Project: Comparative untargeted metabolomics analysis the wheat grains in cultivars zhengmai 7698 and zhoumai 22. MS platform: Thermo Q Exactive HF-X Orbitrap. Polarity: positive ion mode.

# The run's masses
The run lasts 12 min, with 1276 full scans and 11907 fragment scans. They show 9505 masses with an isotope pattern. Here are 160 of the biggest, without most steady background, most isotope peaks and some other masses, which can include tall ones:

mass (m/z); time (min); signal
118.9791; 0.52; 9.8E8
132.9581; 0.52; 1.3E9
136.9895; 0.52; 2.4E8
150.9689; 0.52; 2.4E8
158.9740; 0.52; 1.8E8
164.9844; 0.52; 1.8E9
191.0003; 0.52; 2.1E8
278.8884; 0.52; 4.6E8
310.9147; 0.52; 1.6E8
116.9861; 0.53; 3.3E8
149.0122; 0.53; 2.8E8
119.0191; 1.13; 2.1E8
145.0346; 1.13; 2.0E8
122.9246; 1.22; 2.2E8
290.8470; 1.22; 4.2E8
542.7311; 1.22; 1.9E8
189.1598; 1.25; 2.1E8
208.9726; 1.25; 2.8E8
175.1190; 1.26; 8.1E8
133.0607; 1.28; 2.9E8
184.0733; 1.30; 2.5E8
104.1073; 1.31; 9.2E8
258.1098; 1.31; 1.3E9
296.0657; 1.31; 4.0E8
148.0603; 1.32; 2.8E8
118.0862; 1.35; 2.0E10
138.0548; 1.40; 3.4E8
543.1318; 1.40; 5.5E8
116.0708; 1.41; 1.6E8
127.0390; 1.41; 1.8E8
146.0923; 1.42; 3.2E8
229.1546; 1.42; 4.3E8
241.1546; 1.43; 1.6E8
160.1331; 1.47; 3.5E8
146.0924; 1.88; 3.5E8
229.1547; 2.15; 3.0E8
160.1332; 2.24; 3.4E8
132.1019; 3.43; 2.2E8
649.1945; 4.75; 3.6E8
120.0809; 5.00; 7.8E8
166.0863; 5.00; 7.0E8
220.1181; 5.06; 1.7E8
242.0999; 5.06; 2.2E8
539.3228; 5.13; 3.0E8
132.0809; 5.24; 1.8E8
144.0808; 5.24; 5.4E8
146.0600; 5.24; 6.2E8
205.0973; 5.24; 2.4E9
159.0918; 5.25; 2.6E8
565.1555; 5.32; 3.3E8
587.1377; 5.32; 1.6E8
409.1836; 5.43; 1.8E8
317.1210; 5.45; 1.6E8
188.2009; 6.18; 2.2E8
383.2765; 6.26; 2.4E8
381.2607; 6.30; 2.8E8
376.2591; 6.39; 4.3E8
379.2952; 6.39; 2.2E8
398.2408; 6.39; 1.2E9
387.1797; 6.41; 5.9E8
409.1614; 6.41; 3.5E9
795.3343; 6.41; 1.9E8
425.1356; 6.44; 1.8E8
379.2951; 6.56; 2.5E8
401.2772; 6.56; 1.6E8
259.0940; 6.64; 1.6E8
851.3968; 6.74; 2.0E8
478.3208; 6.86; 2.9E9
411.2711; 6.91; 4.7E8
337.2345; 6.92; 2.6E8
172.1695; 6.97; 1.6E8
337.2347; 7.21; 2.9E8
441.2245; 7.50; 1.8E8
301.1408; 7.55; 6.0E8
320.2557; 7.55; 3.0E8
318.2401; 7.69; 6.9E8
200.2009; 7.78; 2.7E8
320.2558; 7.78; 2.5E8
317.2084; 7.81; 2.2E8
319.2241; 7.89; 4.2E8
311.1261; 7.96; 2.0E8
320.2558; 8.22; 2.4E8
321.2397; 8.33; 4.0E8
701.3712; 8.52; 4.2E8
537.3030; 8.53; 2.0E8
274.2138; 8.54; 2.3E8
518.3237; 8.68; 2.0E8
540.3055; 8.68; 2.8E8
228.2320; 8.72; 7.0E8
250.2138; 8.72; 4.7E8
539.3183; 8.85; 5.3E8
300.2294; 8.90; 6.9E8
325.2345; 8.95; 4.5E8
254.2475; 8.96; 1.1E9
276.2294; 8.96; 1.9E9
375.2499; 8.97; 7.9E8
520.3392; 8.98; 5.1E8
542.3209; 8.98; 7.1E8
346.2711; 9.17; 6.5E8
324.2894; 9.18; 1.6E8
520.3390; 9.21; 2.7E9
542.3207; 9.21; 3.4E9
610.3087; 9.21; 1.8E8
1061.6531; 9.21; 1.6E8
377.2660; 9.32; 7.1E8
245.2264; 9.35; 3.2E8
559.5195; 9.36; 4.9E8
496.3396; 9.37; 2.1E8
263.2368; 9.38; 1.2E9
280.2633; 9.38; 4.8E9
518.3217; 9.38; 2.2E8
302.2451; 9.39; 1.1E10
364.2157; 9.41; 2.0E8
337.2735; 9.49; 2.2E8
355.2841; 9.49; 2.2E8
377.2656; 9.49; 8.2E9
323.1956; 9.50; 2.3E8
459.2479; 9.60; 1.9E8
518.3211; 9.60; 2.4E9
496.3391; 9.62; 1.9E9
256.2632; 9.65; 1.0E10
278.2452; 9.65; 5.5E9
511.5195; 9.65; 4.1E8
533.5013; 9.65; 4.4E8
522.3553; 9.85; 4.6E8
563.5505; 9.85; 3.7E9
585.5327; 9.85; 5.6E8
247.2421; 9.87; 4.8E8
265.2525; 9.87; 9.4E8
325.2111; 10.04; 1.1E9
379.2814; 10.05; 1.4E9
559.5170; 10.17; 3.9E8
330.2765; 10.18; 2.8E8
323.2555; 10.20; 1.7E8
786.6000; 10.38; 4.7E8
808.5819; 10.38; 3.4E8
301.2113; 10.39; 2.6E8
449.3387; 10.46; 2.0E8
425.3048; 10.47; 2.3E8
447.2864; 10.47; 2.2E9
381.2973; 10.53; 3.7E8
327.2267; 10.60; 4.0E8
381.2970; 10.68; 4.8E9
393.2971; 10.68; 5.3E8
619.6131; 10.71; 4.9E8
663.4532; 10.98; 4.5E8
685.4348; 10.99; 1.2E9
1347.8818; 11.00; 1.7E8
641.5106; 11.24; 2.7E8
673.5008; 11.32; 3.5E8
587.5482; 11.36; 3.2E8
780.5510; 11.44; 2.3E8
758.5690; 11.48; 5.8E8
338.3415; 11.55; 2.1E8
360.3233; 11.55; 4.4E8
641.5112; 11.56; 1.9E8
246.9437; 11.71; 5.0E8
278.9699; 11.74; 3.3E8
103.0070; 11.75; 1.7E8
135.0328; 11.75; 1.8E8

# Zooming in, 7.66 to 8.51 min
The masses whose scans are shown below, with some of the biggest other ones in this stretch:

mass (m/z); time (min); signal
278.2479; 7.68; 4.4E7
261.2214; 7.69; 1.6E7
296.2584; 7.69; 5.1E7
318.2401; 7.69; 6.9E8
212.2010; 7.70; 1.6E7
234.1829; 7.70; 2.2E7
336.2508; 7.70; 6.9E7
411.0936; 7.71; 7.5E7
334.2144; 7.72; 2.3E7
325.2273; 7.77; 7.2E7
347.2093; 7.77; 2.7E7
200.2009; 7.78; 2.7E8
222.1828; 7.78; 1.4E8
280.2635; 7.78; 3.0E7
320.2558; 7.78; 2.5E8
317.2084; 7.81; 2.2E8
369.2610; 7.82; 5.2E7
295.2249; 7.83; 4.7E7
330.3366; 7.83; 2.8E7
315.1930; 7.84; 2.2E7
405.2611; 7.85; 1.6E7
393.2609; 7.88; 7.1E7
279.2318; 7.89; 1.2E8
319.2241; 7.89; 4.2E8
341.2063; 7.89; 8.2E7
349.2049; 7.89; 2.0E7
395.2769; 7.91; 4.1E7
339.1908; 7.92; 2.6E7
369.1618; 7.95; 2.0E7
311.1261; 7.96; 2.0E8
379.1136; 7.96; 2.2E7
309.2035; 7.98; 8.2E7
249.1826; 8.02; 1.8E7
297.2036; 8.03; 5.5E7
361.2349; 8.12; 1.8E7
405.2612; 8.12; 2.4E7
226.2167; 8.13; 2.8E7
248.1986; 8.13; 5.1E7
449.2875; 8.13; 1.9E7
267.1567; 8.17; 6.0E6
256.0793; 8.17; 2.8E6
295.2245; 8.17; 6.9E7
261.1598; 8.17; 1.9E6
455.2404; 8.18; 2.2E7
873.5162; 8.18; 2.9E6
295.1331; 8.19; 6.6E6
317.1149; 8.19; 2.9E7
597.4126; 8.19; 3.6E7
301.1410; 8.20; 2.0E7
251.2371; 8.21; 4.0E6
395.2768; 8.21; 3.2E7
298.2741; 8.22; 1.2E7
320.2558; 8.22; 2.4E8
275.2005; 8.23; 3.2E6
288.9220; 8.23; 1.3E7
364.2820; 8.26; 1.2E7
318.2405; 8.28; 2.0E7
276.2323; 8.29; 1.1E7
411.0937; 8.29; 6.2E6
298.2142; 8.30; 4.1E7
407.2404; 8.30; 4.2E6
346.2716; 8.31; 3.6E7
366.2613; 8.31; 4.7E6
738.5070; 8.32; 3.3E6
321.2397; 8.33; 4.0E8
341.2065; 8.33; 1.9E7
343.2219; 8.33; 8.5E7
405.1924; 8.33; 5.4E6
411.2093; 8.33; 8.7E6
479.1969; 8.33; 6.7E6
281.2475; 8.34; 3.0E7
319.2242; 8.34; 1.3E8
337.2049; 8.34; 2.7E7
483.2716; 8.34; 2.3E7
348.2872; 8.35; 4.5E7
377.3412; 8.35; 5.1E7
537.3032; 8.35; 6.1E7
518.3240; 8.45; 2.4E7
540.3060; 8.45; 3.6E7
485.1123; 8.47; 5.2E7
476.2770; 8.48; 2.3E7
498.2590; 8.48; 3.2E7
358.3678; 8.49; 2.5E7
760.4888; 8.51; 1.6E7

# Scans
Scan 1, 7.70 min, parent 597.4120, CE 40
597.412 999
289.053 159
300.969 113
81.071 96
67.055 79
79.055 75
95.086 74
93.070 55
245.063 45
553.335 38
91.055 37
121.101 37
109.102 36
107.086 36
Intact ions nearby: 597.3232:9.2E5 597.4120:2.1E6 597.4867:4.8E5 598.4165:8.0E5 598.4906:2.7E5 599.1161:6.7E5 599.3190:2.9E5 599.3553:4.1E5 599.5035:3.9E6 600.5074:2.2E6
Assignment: Composition C35H58NaO6+; not identified further. Confidence 0.96.
Peaks:
67.055 C5H7+
79.055 C6H7+
81.071 C6H9+
91.055 C7H7+
93.070 C7H9+
95.086 C7H11+
107.086 C8H11+
109.102 C8H13+
121.101 C9H13+
597.412 precursor

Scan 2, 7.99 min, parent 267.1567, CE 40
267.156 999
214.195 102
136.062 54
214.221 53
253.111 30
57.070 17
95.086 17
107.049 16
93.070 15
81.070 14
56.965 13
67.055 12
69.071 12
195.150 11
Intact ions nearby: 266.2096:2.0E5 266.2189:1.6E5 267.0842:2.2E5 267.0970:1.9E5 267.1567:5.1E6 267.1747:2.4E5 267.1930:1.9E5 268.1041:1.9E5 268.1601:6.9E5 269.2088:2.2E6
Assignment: Low-mass fragments fit 95.086 C7H11+, 81.070 C6H9+, 69.071 C5H9+, 67.055 C5H7+, 57.070 C4H9+.

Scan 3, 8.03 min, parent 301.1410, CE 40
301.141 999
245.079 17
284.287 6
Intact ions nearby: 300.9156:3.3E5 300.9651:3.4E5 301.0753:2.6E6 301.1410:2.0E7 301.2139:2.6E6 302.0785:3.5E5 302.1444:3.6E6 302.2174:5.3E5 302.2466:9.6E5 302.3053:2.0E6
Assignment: Composition C16H22NaO4+; not identified further. A better scan would help confirm this. Confidence 0.90.
Peaks:
245.079 C12H14NaO4+ loss of C4H8
301.141 precursor
Possible structures for C16H22O4 [M+Na]+ (probability):
ditert-butyl benzene-1,4-dicarboxylate, CC(C)(C)OC(=O)c1ccc(C(=O)OC(C)(C)C)cc1 11%
not listed 89%

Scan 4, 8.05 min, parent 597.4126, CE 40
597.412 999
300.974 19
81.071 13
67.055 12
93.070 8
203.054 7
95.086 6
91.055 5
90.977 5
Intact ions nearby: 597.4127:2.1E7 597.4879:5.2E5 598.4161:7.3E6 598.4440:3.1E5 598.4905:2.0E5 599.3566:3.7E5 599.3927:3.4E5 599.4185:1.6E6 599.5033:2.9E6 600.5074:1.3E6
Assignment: Composition C35H58NaO6+; not identified further. Confidence 0.96.
Peaks:
67.055 C5H7+
81.071 C6H9+
91.055 C7H7+
93.070 C7H9+
95.086 C7H11+
203.054 C6H12NaO6+
597.412 precursor

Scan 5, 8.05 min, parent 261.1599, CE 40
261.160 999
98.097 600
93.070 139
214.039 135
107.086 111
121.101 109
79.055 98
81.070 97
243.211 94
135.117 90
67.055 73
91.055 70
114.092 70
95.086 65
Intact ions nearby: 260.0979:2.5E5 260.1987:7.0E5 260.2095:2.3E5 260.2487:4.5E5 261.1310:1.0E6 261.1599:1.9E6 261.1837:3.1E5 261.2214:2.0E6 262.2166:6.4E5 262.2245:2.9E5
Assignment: Ion C15H21N2O2+, likely [M+H]+ of C15H20N2O2; structure open. Confidence 0.77. The spectrum may be mixed.
Peaks:
67.055 C5H7+
79.055 C6H7+
81.070 C6H9+
91.055 C7H7+
93.070 C7H9+
95.086 C7H11+
98.097 C6H12N+
107.086 C8H11+
114.092 C6H12NO+
121.101 C9H13+
135.117 C10H15+
261.160 precursor

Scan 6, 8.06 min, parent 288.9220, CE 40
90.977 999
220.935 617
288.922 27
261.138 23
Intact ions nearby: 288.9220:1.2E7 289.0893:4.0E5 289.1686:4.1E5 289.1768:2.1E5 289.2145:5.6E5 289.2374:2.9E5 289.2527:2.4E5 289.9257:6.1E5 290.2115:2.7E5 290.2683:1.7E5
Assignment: Likely inorganic or metal-containing ion. Confidence 0.80.

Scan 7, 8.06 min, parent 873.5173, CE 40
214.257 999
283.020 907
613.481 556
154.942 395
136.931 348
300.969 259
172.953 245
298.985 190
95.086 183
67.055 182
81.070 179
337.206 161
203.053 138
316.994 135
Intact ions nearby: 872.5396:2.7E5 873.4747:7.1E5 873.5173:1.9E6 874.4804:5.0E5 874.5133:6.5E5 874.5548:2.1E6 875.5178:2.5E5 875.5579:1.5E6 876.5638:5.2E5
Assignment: Low-mass fragments fit 95.086 C7H11+, 81.070 C6H9+, 67.055 C5H7+.

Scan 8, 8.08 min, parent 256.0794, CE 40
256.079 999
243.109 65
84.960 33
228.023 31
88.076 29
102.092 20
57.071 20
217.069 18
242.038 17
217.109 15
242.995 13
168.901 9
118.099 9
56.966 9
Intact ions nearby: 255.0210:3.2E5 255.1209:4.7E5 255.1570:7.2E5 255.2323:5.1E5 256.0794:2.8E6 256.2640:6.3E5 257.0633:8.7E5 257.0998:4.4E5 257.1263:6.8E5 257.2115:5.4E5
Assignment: Low-mass fragments fit 102.092 C5H12NO+, 88.076 C4H10NO+, 57.071 C4H9+.

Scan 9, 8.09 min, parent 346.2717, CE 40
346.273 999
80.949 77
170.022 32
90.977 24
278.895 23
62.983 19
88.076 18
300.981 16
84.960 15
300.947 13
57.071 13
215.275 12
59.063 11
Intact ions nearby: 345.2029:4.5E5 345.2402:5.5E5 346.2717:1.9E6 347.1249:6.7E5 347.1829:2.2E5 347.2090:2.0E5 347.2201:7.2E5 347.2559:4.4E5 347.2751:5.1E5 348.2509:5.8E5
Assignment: Composition C20H37NNaO2+; not identified further. Another ion of the same compound would help confirm this.

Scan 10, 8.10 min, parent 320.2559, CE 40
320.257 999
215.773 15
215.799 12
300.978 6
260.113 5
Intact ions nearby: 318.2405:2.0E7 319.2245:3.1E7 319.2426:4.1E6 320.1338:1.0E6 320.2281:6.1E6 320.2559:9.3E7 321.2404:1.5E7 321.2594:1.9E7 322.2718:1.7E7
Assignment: Composition C18H35NNaO2+; not identified further. Another ion of the same compound would help confirm this.

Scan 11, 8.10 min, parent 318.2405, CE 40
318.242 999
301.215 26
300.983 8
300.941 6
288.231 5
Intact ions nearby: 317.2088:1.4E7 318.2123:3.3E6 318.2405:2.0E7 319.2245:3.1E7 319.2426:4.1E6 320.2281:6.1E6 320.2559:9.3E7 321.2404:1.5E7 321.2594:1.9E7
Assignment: Ion formula probably C18H33NNaO2+. Confidence 0.52.
Peaks:
288.231 C17H31NNaO+ loss of CH2O
301.215 C18H30NaO2+ loss of NH3
318.242 precursor

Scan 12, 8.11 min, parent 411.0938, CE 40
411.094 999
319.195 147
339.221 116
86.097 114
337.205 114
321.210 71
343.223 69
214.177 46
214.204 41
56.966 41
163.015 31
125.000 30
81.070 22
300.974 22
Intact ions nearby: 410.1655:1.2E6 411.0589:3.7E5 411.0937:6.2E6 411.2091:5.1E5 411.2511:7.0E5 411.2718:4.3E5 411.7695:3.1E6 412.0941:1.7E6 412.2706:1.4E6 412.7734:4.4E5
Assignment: Low-mass fragments fit 86.097 C5H12N+, 81.070 C6H9+.

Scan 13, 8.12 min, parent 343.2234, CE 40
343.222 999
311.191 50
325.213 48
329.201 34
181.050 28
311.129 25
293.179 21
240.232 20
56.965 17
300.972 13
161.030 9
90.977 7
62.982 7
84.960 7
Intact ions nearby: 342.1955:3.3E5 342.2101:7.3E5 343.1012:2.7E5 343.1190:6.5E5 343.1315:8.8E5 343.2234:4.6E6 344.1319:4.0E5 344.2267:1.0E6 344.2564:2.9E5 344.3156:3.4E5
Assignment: Mass differences fit H2O to 325.213.

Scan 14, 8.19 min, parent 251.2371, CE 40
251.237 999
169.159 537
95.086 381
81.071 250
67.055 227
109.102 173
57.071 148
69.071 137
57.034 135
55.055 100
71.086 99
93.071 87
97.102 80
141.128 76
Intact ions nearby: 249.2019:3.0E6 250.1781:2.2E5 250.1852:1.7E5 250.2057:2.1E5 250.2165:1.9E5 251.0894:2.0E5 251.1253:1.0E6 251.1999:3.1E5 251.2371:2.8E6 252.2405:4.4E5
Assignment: Composition C17H31O+; not identified further. Confidence 1.00. Class: Organooxygen compounds.
Peaks:
55.055 C4H7+
57.034 C3H5O+
57.071 C4H9+
67.055 C5H7+
69.071 C5H9+
71.086 C5H11+
81.071 C6H9+
93.071 C7H9+
95.086 C7H11+
97.102 C7H13+
109.102 C8H13+
141.128 C9H17O+
169.159 C11H21O+ loss of C6H10
251.237 precursor

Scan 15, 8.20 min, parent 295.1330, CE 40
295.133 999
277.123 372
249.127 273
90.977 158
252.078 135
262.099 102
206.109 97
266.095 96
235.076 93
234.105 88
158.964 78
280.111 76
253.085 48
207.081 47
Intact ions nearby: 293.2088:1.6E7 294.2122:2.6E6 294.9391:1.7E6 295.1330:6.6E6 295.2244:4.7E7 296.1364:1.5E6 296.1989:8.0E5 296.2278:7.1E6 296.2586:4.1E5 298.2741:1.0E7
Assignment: Ion C19H19O3+, likely [M+H]+ of C19H18O3; structure open. Confidence 0.96. Class: Prenol lipids.
Peaks:
206.109 C16H14+•
207.081 C15H11O+ loss of C4H8O2
234.105 C17H14O+•
235.076 C16H11O2+ loss of C3H8O
249.127 C18H17O+ loss of CH2O2
252.078 C16H12O3+•
262.099 C18H14O2+•
266.095 C17H14O3+•
277.123 C19H17O2+ loss of H2O
280.111 C18H16O3+•
295.133 precursor
Possible structures for C19H18O3 [M+H]+ (probability):
Cc1coc2c1C(O)C(=O)c1c-2ccc2c1C=CCC2(C)C (in silico) 12%
not listed 88%

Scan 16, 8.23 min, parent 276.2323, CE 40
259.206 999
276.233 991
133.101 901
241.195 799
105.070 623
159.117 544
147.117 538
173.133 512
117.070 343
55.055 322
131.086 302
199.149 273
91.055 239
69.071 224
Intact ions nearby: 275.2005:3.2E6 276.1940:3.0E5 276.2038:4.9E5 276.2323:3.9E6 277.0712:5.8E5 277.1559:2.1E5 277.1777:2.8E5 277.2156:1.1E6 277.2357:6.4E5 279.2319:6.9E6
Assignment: Ion formula probably C18H30NO+. Confidence 0.78.
Peaks:
55.055 C4H7+
69.071 C5H9+
91.055 C7H7+
105.070 C8H9+
117.070 C9H9+
131.086 C10H11+
133.101 C10H13+
147.117 C11H15+
159.117 C12H15+
173.133 C13H17+
199.149 C15H19+
241.195 C18H25+ loss of H2O + NH3
259.206 C18H27O+ loss of NH3
276.233 precursor

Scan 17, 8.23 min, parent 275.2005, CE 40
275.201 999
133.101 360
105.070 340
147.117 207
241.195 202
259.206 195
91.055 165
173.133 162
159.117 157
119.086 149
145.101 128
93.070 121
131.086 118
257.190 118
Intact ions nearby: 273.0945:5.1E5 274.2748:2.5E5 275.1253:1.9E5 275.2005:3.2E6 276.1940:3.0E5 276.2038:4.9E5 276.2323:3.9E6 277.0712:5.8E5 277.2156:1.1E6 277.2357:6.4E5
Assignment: Composition C18H27O2+; not identified further. Confidence 1.00. Class: Fatty Acyls.
Peaks:
91.055 C7H7+
93.070 C7H9+
105.070 C8H9+
119.086 C9H11+
131.086 C10H11+
133.101 C10H13+
145.101 C11H13+
147.117 C11H15+
159.117 C12H15+
173.133 C13H17+
257.190 C18H25O+ loss of H2O
275.201 precursor

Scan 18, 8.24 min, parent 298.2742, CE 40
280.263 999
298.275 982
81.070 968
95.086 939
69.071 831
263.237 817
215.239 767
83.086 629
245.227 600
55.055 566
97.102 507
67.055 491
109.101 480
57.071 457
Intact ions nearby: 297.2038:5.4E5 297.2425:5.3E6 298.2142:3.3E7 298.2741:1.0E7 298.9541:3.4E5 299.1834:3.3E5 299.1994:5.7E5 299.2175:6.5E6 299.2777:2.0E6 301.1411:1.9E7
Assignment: Composition C18H36NO2+; not identified further. Confidence 1.00.
Peaks:
55.055 C4H7+
57.071 C4H9+
67.055 C5H7+
69.071 C5H9+
81.070 C6H9+
83.086 C6H11+
95.086 C7H11+
97.102 C7H13+
109.101 C8H13+
245.227 C18H29+ loss of 2 H2O + NH3
263.237 C18H31O+ loss of H2O + NH3
280.263 C18H34NO+ loss of H2O
298.275 precursor

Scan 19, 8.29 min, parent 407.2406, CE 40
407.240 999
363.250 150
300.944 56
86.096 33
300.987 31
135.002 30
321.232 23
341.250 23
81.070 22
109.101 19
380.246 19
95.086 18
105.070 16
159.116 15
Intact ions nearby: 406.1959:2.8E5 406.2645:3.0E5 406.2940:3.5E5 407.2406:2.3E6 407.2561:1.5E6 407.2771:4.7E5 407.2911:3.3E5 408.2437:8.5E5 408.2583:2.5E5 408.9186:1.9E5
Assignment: Low-mass fragments fit 109.101 C8H13+, 105.070 C8H9+, 95.086 C7H11+, 86.096 C5H12N+, 81.070 C6H9+. Possible markers: 86.096 (leucine or isoleucine immonium). The spectrum may be mixed.

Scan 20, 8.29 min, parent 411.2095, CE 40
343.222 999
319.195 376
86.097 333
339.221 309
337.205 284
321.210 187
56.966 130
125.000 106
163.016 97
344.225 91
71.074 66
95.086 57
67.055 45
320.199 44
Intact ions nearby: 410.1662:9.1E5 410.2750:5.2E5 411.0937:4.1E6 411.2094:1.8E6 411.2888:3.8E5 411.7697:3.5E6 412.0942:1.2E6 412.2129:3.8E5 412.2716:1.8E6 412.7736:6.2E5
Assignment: Low-mass fragments fit 95.086 C7H11+, 86.097 C5H12N+. Ranked ion formulas (unconfirmed): C24H31N2O2S+ 0.24. The spectrum may be mixed.

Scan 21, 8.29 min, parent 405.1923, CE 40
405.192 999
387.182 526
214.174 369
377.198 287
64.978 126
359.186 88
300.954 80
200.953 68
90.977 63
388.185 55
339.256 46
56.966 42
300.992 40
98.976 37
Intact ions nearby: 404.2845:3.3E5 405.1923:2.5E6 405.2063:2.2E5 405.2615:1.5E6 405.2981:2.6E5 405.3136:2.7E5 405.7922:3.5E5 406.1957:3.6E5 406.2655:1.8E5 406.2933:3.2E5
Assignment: Mass differences fit H2O to 387.182, CO to 377.198. The spectrum may be mixed.

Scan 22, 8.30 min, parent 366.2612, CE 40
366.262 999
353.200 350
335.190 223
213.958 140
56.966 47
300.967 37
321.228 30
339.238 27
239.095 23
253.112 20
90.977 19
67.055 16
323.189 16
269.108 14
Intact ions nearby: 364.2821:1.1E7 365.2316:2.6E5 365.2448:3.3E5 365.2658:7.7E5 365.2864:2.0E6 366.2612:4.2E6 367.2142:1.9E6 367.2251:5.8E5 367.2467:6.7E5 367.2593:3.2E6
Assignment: Ion formula probably C19H37NNaO4+. Another ion of the same compound would help confirm this.

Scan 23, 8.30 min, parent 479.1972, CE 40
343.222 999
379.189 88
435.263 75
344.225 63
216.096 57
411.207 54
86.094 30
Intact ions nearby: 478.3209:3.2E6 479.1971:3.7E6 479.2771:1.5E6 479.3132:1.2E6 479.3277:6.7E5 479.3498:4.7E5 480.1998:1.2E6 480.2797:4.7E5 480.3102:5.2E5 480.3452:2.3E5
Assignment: Unknown. The spectrum may be mixed.

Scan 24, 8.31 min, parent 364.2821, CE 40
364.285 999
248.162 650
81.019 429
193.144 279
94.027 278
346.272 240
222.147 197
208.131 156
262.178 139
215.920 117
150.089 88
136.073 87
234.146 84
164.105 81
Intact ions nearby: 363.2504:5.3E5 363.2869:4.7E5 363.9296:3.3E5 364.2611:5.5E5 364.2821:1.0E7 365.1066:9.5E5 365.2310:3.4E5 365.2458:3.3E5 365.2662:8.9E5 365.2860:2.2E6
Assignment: Mass differences fit H2O to 346.272. Ranked ion formulas (unconfirmed): C20H39NNaO3+ 0.16.

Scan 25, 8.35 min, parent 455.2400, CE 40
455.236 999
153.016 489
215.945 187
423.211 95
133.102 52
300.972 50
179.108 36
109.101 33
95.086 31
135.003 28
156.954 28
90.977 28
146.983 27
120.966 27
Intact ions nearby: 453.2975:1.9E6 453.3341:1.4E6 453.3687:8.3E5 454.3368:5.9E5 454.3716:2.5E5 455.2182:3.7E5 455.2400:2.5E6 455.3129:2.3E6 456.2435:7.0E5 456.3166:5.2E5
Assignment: Low-mass fragments fit 133.102 C10H13+, 109.101 C8H13+, 95.086 C7H11+. The spectrum may be mixed.

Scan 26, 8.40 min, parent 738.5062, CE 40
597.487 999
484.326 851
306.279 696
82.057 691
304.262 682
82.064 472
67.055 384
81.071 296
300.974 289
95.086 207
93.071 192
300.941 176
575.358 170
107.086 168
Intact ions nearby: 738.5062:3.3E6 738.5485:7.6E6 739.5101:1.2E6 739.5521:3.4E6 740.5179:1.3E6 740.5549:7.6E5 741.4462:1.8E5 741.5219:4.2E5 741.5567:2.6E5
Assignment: Composition C41H73NO8P+; not identified further. The spectrum may be mixed.

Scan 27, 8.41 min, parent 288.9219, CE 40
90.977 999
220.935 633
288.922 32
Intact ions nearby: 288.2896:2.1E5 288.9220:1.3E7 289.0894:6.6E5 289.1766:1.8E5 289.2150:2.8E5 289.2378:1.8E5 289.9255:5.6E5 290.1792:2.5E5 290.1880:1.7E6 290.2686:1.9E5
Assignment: Likely inorganic or metal-containing ion. A better scan would help confirm this. Confidence 0.78.

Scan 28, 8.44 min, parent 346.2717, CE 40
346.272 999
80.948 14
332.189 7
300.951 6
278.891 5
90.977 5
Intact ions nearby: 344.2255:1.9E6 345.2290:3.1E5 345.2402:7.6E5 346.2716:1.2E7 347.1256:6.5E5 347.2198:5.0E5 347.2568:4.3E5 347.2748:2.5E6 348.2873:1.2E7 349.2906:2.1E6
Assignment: Composition C20H37NNaO2+; not identified further. Another ion of the same compound would help confirm this.

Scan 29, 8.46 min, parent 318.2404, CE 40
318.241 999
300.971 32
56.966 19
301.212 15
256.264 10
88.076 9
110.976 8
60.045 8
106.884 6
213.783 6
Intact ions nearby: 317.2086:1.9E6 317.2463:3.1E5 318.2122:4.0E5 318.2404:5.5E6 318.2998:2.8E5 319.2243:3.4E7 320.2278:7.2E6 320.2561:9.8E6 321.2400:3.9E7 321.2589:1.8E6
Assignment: Low-mass fragments fit 88.076 C4H10NO+, 60.045 C2H6NO+.

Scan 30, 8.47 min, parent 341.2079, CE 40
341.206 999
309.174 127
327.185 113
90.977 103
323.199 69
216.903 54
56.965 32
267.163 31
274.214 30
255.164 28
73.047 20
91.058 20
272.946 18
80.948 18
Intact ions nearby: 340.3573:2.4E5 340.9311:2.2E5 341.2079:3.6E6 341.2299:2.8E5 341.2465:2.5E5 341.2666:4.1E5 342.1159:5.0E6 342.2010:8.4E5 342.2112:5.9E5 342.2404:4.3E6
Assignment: Mass differences fit H2O to 323.199.

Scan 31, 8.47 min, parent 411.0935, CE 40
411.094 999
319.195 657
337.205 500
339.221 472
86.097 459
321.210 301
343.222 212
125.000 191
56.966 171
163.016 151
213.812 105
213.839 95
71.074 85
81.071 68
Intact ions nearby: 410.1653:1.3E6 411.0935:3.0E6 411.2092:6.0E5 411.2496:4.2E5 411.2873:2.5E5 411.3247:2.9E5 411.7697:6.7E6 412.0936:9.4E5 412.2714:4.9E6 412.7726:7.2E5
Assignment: Low-mass fragments fit 86.097 C5H12N+, 81.071 C6H9+. The spectrum may be mixed.

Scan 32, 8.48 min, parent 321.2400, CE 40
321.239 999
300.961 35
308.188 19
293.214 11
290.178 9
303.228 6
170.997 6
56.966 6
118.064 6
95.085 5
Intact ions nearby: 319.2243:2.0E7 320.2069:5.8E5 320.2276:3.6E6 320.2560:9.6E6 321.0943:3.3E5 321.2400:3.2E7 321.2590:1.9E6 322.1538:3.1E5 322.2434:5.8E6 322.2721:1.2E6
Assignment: Composition C18H34NaO3+; not identified further. Possibly formed in the source.

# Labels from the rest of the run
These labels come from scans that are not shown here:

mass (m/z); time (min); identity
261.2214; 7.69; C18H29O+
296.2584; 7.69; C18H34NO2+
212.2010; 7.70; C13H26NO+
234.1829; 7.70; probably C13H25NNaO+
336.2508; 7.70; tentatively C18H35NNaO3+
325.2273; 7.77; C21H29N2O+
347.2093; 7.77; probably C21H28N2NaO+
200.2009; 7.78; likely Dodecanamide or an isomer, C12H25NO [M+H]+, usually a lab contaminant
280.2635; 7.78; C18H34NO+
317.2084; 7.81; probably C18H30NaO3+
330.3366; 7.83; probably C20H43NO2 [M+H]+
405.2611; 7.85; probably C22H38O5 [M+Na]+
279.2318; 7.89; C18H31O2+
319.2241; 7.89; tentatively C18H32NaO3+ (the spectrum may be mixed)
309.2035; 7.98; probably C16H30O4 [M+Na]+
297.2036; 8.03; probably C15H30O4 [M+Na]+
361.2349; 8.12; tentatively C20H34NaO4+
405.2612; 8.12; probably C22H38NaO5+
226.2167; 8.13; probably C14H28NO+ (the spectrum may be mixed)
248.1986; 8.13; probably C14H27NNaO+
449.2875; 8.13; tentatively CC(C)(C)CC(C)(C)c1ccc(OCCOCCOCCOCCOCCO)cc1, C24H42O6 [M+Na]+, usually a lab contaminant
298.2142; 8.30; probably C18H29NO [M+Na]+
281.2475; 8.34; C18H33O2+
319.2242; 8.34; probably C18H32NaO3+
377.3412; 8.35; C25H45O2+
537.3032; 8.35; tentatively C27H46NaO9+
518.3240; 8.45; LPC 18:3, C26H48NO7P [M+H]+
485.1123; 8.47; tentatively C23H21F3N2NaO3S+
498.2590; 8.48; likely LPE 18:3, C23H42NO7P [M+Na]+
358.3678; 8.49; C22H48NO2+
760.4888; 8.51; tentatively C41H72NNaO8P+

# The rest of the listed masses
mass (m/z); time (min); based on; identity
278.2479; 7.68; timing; probably [M+H-H2O]+ of the molecule that gives 296.2584 (C18H33NO2)
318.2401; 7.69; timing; probably [M+Na]+ of the molecule that gives 296.2584 (C18H33NO2)
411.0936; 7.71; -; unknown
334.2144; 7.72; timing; probably [M+K]+ of the molecule that gives 296.2584 (C18H33NO2)
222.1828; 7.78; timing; probably [M+Na]+ of the molecule that gives 200.2009 (likely Dodecanamide or an isomer), usually a lab contaminant
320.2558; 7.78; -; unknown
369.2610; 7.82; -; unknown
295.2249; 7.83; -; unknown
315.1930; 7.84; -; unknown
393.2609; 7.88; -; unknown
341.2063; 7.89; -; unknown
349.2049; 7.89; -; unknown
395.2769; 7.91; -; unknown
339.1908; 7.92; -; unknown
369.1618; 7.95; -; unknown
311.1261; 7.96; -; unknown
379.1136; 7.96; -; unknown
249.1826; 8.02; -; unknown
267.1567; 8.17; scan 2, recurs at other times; unknown (perhaps background, or a peak's tail)
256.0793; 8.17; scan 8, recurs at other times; unknown (perhaps background, or a peak's tail)
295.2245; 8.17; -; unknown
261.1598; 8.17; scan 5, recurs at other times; probably C15H20N2O2 [M+H]+ (the spectrum may be mixed) (perhaps background, or a peak's tail)
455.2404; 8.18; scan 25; unknown
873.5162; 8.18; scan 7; unknown
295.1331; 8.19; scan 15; probably C19H18O3 [M+H]+
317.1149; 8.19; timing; probably [M+Na]+ of the molecule that gives 295.1331 (C19H18O3)
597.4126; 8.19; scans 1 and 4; C35H58NaO6+
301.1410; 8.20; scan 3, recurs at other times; probably C16H22NaO4+ (perhaps background, or a peak's tail)
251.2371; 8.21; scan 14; C17H31O+
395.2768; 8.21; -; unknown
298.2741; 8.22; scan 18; C18H36NO2+
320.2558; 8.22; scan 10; probably C18H35NNaO2+
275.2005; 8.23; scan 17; C18H27O2+
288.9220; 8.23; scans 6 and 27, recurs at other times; probably an inorganic or metal-containing ion (perhaps background, or a peak's tail)
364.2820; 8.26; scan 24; unknown
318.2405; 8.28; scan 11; tentatively C18H33NNaO2+
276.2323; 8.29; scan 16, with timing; probably [M+H]+ of the molecule that gives 298.2142 (C18H29NO)
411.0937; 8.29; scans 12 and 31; unknown
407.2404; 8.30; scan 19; unknown
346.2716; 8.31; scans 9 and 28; probably C20H37NNaO2+
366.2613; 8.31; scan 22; tentatively C19H37NNaO4+
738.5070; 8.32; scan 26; probably C41H73NO8P+ (the spectrum may be mixed)
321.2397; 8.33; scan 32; probably C18H34NaO3+
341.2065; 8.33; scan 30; unknown
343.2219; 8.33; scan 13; unknown
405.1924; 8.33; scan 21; unknown
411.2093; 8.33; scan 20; unknown
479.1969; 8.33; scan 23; unknown
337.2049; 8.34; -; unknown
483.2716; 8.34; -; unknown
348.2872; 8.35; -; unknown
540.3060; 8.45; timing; probably [M+Na]+ of the molecule that gives 518.3240 (LPC 18:3)
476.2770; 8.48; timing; probably [M+H]+ of the molecule that gives 498.2590 (likely LPE 18:3)

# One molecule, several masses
- At 7.69 min, 4 masses probably come from one molecule, C18H33NO2: 296.2584 [M+H]+, 318.2401 [M+Na]+, 334.2144 [M+K]+ and 278.2479 [M+H-H2O]+.
- At 7.78 min, 2 masses probably come from one molecule, likely Dodecanamide or an isomer (C12H25NO), usually a lab contaminant: 200.2009 [M+H]+ and 222.1828 [M+Na]+.
- At 8.19 min, 2 masses probably come from one molecule, C19H18O3: 295.1331 [M+H]+ and 317.1149 [M+Na]+.
- At 8.30 min, 2 masses probably come from one molecule, C18H29NO: 298.2142 [M+Na]+ and 276.2323 [M+H]+.
- At 8.45 min, 2 masses probably come from one molecule, LPC 18:3 (C26H48NO7P): 518.3240 [M+H]+ and 540.3060 [M+Na]+.
- At 8.48 min, 2 masses probably come from one molecule, likely LPE 18:3 (C23H42NO7P): 498.2590 [M+Na]+ and 476.2770 [M+H]+.